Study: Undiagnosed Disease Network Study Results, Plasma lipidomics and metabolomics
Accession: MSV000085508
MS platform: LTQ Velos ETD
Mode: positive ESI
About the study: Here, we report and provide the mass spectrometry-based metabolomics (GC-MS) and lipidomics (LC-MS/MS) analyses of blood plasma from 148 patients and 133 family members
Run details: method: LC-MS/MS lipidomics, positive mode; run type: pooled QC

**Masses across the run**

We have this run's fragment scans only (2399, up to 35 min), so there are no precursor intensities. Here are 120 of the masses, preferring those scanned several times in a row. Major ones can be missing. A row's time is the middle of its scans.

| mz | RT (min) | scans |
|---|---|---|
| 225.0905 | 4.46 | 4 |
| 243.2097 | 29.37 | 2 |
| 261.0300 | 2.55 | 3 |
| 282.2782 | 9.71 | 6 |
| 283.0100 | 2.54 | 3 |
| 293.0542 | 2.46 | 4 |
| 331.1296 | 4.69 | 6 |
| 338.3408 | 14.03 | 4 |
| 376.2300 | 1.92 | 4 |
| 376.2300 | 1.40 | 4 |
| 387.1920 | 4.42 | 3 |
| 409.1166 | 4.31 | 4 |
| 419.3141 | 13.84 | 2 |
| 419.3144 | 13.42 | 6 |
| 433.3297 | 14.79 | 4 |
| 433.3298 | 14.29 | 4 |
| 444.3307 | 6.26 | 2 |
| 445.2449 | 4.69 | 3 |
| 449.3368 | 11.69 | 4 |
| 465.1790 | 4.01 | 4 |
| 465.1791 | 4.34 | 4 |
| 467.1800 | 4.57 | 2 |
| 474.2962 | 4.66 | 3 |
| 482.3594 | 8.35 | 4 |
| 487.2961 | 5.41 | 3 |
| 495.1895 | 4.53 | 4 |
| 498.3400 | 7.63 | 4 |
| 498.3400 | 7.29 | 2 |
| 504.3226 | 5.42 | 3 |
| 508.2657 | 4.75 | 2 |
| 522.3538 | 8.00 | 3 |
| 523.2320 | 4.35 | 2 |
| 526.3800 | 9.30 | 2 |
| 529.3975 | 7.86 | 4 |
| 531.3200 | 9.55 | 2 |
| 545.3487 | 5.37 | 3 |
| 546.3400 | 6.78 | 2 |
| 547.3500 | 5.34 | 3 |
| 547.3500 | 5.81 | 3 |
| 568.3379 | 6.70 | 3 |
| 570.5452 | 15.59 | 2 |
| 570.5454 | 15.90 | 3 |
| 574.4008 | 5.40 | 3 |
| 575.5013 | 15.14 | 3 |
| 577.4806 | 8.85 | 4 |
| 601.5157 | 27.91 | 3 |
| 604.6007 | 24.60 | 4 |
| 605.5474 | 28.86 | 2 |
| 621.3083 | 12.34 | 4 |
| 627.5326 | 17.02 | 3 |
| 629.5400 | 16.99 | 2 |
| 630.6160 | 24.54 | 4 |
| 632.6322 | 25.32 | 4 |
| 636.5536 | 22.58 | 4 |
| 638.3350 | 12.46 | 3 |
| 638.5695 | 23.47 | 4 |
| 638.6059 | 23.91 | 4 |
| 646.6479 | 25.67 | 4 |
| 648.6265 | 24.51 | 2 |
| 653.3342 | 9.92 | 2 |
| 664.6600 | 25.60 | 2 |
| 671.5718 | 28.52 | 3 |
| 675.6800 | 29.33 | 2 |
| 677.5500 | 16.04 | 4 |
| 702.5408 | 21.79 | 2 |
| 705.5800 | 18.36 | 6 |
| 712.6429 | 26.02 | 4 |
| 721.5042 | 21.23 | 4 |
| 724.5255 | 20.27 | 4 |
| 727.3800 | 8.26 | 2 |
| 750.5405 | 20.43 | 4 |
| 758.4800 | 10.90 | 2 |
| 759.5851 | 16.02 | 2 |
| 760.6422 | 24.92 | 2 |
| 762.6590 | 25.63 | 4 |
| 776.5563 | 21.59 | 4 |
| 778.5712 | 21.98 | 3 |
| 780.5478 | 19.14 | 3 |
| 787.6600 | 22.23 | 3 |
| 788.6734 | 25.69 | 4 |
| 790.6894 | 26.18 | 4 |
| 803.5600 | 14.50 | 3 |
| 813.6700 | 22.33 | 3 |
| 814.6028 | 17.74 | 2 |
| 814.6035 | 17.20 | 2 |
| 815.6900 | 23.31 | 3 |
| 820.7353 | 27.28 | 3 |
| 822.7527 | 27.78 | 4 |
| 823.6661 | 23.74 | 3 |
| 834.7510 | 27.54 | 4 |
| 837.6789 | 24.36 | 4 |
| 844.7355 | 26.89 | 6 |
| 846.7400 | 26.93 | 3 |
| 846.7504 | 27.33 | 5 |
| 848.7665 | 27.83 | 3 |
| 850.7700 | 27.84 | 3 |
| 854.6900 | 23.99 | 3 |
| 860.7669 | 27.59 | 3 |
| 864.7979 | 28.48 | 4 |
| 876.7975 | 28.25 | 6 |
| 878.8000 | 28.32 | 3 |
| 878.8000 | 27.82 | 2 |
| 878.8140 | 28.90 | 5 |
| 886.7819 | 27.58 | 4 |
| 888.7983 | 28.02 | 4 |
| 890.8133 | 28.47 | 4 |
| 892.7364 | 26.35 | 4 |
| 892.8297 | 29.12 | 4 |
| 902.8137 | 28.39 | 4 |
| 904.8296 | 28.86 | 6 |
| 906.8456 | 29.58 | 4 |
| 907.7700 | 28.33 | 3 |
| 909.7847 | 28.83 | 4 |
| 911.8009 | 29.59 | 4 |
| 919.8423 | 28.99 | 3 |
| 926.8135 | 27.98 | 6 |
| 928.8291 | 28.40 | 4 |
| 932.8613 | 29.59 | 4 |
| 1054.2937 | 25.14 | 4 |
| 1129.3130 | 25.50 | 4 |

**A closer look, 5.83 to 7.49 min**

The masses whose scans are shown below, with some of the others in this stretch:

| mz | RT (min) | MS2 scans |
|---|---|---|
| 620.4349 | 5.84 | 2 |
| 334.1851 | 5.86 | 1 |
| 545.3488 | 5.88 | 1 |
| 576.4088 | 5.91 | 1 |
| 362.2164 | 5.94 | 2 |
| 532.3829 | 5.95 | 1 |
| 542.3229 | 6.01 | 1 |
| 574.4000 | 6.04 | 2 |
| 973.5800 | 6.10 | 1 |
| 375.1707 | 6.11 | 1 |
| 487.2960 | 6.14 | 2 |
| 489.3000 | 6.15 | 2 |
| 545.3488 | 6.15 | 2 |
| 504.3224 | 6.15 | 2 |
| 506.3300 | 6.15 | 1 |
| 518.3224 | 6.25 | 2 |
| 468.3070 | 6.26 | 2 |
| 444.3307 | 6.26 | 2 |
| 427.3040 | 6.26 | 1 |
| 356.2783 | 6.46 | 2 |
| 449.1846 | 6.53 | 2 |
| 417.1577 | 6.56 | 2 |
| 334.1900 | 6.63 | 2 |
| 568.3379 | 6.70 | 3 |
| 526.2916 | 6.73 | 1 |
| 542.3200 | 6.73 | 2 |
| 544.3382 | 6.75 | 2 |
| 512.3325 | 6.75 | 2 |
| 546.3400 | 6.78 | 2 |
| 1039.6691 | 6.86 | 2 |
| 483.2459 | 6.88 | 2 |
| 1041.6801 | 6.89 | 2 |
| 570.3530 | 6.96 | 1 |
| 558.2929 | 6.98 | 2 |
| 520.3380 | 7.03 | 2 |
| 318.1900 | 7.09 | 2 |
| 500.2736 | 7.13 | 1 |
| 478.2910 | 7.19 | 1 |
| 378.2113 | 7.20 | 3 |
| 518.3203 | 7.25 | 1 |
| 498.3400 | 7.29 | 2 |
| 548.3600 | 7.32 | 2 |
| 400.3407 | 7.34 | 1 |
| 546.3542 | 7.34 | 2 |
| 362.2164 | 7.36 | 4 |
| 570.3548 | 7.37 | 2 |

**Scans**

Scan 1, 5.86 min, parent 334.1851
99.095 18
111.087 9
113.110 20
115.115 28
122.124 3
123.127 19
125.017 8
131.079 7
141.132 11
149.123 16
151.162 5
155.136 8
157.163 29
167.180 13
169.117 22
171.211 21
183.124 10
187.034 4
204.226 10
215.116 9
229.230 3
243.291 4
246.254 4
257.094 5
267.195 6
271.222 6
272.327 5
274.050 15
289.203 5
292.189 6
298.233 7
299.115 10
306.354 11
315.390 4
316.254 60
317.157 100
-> Best ion formula, uncertain: C15H28NO7+. This scan alone may not settle the call.

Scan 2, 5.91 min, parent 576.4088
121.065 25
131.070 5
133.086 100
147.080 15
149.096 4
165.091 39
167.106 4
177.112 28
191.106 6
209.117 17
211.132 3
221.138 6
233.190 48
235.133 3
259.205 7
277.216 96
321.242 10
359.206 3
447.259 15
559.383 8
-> Tentatively Anapoe-X-114, CC(C)(C)CC(C)(C)c1ccc(OCCOCCOCCOCCOCCOCCOCCOCCO)cc1 (C30H54O9, [M+NH4]+). Estimated probability 0.61. Class: Benzene and substituted derivatives.
Peak formulas, by exact mass:
  m/z 559.383 C30H55O9+ (NH3 lost)
  m/z 447.259 C22H39O9+
  m/z 277.216 C18H29O2+
  m/z 259.205 C18H27O+
  m/z 233.190 C16H25O+
  m/z 221.138 C10H21O5+
  m/z 209.117 C12H17O3+
  m/z 191.106 C12H15O2+
  m/z 177.112 C8H17O4+
  m/z 165.091 C10H13O2+
  m/z 149.096 C10H13O+
  m/z 147.080 C10H11O+
  m/z 133.086 C6H13O3+
  m/z 131.070 C6H11O3+
  m/z 121.065 C8H9O+
Candidates for C30H54O9 [M+NH4]+, with the chance of each:
  Anapoe-X-114, CC(C)(C)CC(C)(C)c1ccc(OCCOCCOCCOCCOCCOCCOCCOCCO)cc1 (61%)
  not listed (39%)

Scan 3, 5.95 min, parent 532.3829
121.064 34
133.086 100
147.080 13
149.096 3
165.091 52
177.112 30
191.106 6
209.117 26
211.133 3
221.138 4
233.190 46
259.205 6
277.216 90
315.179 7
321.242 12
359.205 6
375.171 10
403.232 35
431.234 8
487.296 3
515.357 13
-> [M+NH4]+ of C28H50O8, probably CC(C)(C)CC(C)(C)c1ccc(OCCOCCOCCOCCOCCOCCOCCO)cc1. Estimated probability 0.73. Class: Benzene and substituted derivatives.
Peak formulas, by exact mass:
  m/z 515.357 C28H51O8+ (NH3 lost)
  m/z 403.232 C20H35O8+
  m/z 359.205 C18H31O7+
  m/z 315.179 C16H27O6+
  m/z 277.216 C18H29O2+
  m/z 259.205 C18H27O+
  m/z 233.190 C16H25O+
  m/z 209.117 C12H17O3+
  m/z 191.106 C12H15O2+
  m/z 165.091 C10H13O2+
  m/z 147.080 C10H11O+
  m/z 121.064 C8H9O+
Candidates for C28H50O8 [M+NH4]+, with the chance of each:
  CC(C)(C)CC(C)(C)c1ccc(OCCOCCOCCOCCOCCOCCOCCO)cc1 (73%)
  not listed (27%)

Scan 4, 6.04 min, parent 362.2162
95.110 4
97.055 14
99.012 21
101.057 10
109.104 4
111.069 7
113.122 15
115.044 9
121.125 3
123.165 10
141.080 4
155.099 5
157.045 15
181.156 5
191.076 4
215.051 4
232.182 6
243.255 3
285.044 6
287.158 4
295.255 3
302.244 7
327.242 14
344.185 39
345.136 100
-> Composition C17H32NO7+; not identified further. This scan alone may not settle the call.

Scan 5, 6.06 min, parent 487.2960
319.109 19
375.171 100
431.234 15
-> Tentatively CC(C)(C)c1cc2c(c(C(C)(C)C)c1)OP(=O)(O)Oc1c(cc(C(C)(C)C)cc1C(C)(C)C)C2 (C29H43O4P, [M+H]+). Estimated probability 0.54. Class: Organic phosphoric acids and derivatives.
Peak formulas, by exact mass:
  m/z 431.234 C25H36O4P+ (C4H8 lost)
  m/z 375.171 C21H28O4P+
  m/z 319.109 C17H20O4P+
Candidates for C29H43O4P [M+H]+, with the chance of each:
  CC(C)(C)c1cc2c(c(C(C)(C)C)c1)OP(=O)(O)Oc1c(cc(C(C)(C)C)cc1C(C)(C)C)C2 (54%)
  CC(C)(C)c1ccc2c(C(C)(C)C)c1Cc1c(C(C)(C)C)ccc(c1C(C)(C)C)OP(=O)(O)O2 (4%)
  COP1(=O)Oc2c(cc(C(C)(C)C)cc2C(C)(C)C)-c2cc(C(C)(C)C)cc(C(C)(C)C)c2O1 (4%)
  CC(C)(C)c1cc2c(c(C(C)(C)C)c1)Cc1c(cc(C(C)(C)C)cc1C(C)(C)C)OP(=O)(O)O2 (4%)
  not listed (34%)

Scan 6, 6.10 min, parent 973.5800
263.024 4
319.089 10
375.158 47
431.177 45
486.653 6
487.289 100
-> Best ion formula, uncertain: C58H87O8P2+. This scan alone may not settle the call. Estimated probability 0.78.
Peak formulas, by exact mass:
  m/z 375.158 C24H23O4+

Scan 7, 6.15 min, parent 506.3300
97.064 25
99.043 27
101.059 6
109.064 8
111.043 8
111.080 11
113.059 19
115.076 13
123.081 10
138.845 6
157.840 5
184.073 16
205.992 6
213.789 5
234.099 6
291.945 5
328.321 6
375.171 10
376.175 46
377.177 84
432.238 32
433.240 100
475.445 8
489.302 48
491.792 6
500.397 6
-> Low-mass fragments fit 123.081 C8H11O+, 115.076 C6H11O2+, 111.080 C7H11O+, 109.064 C7H9O+, 101.059 C5H9O2+.

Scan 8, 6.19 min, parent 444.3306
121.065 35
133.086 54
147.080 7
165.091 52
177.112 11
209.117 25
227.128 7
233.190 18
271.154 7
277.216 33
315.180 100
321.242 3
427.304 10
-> [M+NH4]+ of C24H42O6, probably CC(C)(C)CC(C)(C)c1ccc(OCCOCCOCCOCCOCCO)cc1. Estimated probability 0.71. Class: Benzene and substituted derivatives.
Peak formulas, by exact mass:
  m/z 427.304 C24H43O6+ (NH3 lost)
  m/z 315.180 C16H27O6+
  m/z 271.154 C14H23O5+
  m/z 233.190 C16H25O+
  m/z 227.128 C12H19O4+
  m/z 209.117 C12H17O3+
  m/z 165.091 C10H13O2+
  m/z 147.080 C10H11O+
  m/z 121.065 C8H9O+
Candidates for C24H42O6 [M+NH4]+, with the chance of each:
  CC(C)(C)CC(C)(C)c1ccc(OCCOCCOCCOCCOCCO)cc1 (71%)
  CCCCCC(C)(C)c1ccc(OCCOCCOCCOCCOCCO)cc1 (4%)
  not listed (25%)

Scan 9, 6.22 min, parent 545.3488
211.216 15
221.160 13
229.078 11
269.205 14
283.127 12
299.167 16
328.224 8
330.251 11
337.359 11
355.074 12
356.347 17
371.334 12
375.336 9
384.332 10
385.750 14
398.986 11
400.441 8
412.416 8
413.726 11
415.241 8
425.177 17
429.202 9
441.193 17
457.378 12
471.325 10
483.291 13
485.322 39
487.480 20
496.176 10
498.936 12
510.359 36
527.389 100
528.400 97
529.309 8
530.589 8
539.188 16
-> Best ion formula, uncertain: C31H50N2O4P+. This ion alone may not settle the call.

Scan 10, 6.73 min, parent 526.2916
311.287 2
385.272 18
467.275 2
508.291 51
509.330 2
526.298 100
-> Lipid: LPE 22:6 (C27H44NO7P, [M+H]+).
Peak formulas, by exact mass:
  m/z 385.272 C25H37O3+

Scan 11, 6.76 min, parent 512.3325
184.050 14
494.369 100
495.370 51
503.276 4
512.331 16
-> Best ion formula, uncertain: C24H51NO8P+. This scan alone may not settle the call. Much of the strong signal is not assigned to this ion.

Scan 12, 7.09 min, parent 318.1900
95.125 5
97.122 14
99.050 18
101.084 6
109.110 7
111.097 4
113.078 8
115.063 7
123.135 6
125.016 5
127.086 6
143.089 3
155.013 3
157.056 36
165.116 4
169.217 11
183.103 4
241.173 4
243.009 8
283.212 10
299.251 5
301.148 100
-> Composition C15H28NO6+; not identified further. This scan alone may not settle the call. Much of the strong signal is not assigned to this ion.

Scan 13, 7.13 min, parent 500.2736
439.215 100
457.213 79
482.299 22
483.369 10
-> Composition C23H44NNaO7P+; not identified further. This scan alone may not settle the call. Much of the strong signal is not assigned to this ion.

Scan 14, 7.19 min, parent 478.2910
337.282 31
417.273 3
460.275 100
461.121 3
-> Composition C23H45NO7P+; not identified further. This scan alone may not settle the call.

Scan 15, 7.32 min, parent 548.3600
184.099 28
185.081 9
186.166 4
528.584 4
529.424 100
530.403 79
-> Best ion formula, uncertain: C28H53NO7P+. The selected precursor is its M+2 isotope peak.

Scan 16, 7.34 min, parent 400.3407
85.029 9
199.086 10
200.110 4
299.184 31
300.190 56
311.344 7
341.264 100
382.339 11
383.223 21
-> Composition C23H46NO4+; not identified further.

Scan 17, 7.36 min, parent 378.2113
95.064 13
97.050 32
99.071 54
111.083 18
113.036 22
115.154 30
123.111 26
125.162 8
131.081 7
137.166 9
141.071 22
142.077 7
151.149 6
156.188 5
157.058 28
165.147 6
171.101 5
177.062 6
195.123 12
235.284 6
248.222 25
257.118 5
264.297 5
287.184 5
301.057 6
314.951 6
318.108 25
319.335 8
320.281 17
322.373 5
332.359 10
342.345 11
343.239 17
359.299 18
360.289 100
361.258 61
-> Low-mass fragments fit 171.101 C9H15O3+, 131.081 C5H11N2O2+.

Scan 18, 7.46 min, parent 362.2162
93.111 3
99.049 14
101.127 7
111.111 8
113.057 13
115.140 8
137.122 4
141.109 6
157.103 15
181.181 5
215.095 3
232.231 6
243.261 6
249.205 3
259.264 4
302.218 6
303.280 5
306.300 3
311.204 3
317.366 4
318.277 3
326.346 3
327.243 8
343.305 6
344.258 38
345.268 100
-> Composition C17H32NO7+; not identified further. This scan alone may not settle the call.

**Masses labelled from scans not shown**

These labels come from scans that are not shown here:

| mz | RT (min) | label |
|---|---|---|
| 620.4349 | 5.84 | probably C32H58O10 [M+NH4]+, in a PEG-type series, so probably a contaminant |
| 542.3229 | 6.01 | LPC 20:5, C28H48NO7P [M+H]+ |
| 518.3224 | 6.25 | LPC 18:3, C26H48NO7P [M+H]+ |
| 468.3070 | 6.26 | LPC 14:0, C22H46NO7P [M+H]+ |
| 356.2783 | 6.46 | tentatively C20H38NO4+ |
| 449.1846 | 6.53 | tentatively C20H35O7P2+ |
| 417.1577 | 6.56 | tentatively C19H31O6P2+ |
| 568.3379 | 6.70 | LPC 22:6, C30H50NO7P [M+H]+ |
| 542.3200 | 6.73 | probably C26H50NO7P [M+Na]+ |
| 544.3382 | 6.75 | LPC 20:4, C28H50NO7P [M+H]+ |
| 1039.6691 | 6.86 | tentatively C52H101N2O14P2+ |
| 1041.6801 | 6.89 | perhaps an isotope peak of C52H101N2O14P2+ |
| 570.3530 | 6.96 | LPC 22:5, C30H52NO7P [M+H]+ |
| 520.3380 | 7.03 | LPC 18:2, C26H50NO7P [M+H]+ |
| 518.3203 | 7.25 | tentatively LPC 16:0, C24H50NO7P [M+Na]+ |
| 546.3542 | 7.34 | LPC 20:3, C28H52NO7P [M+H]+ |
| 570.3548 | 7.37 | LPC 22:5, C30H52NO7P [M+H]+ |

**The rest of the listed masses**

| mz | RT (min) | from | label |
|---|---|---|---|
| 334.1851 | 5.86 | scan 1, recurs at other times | tentatively C15H28NO7+ (perhaps background, or a peak's tail) |
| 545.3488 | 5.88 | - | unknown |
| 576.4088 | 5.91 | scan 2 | tentatively Anapoe-X-114, C30H54O9 [M+NH4]+, usually a lab contaminant |
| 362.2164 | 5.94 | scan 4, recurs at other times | probably C17H32NO7+ (perhaps background, or a peak's tail) |
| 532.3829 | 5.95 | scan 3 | likely CC(C)(C)CC(C)(C)c1ccc(OCCOCCOCCOCCOCCOCCOCCO)cc1, C28H50O8 [M+NH4]+, usually a lab contaminant |
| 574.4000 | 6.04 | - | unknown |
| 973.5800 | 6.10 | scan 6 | tentatively C58H87O8P2+ |
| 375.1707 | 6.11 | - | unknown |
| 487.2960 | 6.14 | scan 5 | tentatively CC(C)(C)c1cc2c(c(C(C)(C)C)c1)OP(=O)(O)Oc1c(cc(C(C)(C)C)cc1C(C)(C)C)C2, C29H43O4P [M+H]+, usually a lab contaminant |
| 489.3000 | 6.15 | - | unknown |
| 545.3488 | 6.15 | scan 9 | tentatively C31H50N2O4P+ |
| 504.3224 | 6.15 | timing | probably [M+NH4]+ of the molecule that gives 487.2960 (C29H43O4P), usually a lab contaminant |
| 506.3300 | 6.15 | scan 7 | unknown |
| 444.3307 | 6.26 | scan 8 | likely CC(C)(C)CC(C)(C)c1ccc(OCCOCCOCCOCCOCCO)cc1, C24H42O6 [M+NH4]+, usually a lab contaminant |
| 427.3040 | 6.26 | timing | probably [M+H]+ of the molecule that gives 444.3307 (likely CC(C)(C)CC(C)(C)c1ccc(OCCOCCOCCOCCOCCO)cc1), usually a lab contaminant |
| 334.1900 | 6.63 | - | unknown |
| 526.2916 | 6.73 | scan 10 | LPE 22:6, C27H44NO7P [M+H]+ |
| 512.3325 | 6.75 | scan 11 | tentatively C24H51NO8P+ (the spectrum may be mixed) |
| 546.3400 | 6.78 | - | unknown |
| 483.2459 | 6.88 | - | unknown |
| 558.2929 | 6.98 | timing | probably [M+K]+ of the molecule that gives 520.3380 (LPC 18:2) |
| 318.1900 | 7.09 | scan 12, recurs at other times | probably C15H28NO6+ (the spectrum may be mixed) (perhaps background, or a peak's tail) |
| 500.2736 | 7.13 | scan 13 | probably C23H44NNaO7P+ (the spectrum may be mixed) |
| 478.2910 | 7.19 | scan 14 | probably C23H45NO7P+ |
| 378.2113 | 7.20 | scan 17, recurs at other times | unknown (perhaps background, or a peak's tail) |
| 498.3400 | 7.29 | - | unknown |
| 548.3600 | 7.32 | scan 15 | perhaps an isotope peak of C28H53NO7P+ |
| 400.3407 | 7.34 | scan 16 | probably C23H46NO4+ |
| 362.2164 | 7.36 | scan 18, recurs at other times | probably C17H32NO7+ (perhaps background, or a peak's tail) |

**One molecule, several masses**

- At 6.14 min, 2 masses probably come from one molecule, tentatively CC(C)(C)c1cc2c(c(C(C)(C)C)c1)OP(=O)(O)Oc1c(cc(C(C)(C)C)cc1C(C)(C)C)C2 (C29H43O4P), usually a lab contaminant: 487.2960 [M+H]+ and 504.3224 [M+NH4]+.
- At 6.26 min, 2 masses probably come from one molecule, likely CC(C)(C)CC(C)(C)c1ccc(OCCOCCOCCOCCOCCO)cc1 (C24H42O6), usually a lab contaminant: 444.3307 [M+NH4]+ and 427.3040 [M+H]+.
- At 7.03 min, 2 masses probably come from one molecule, LPC 18:2 (C26H50NO7P): 520.3380 [M+H]+ and 558.2929 [M+K]+.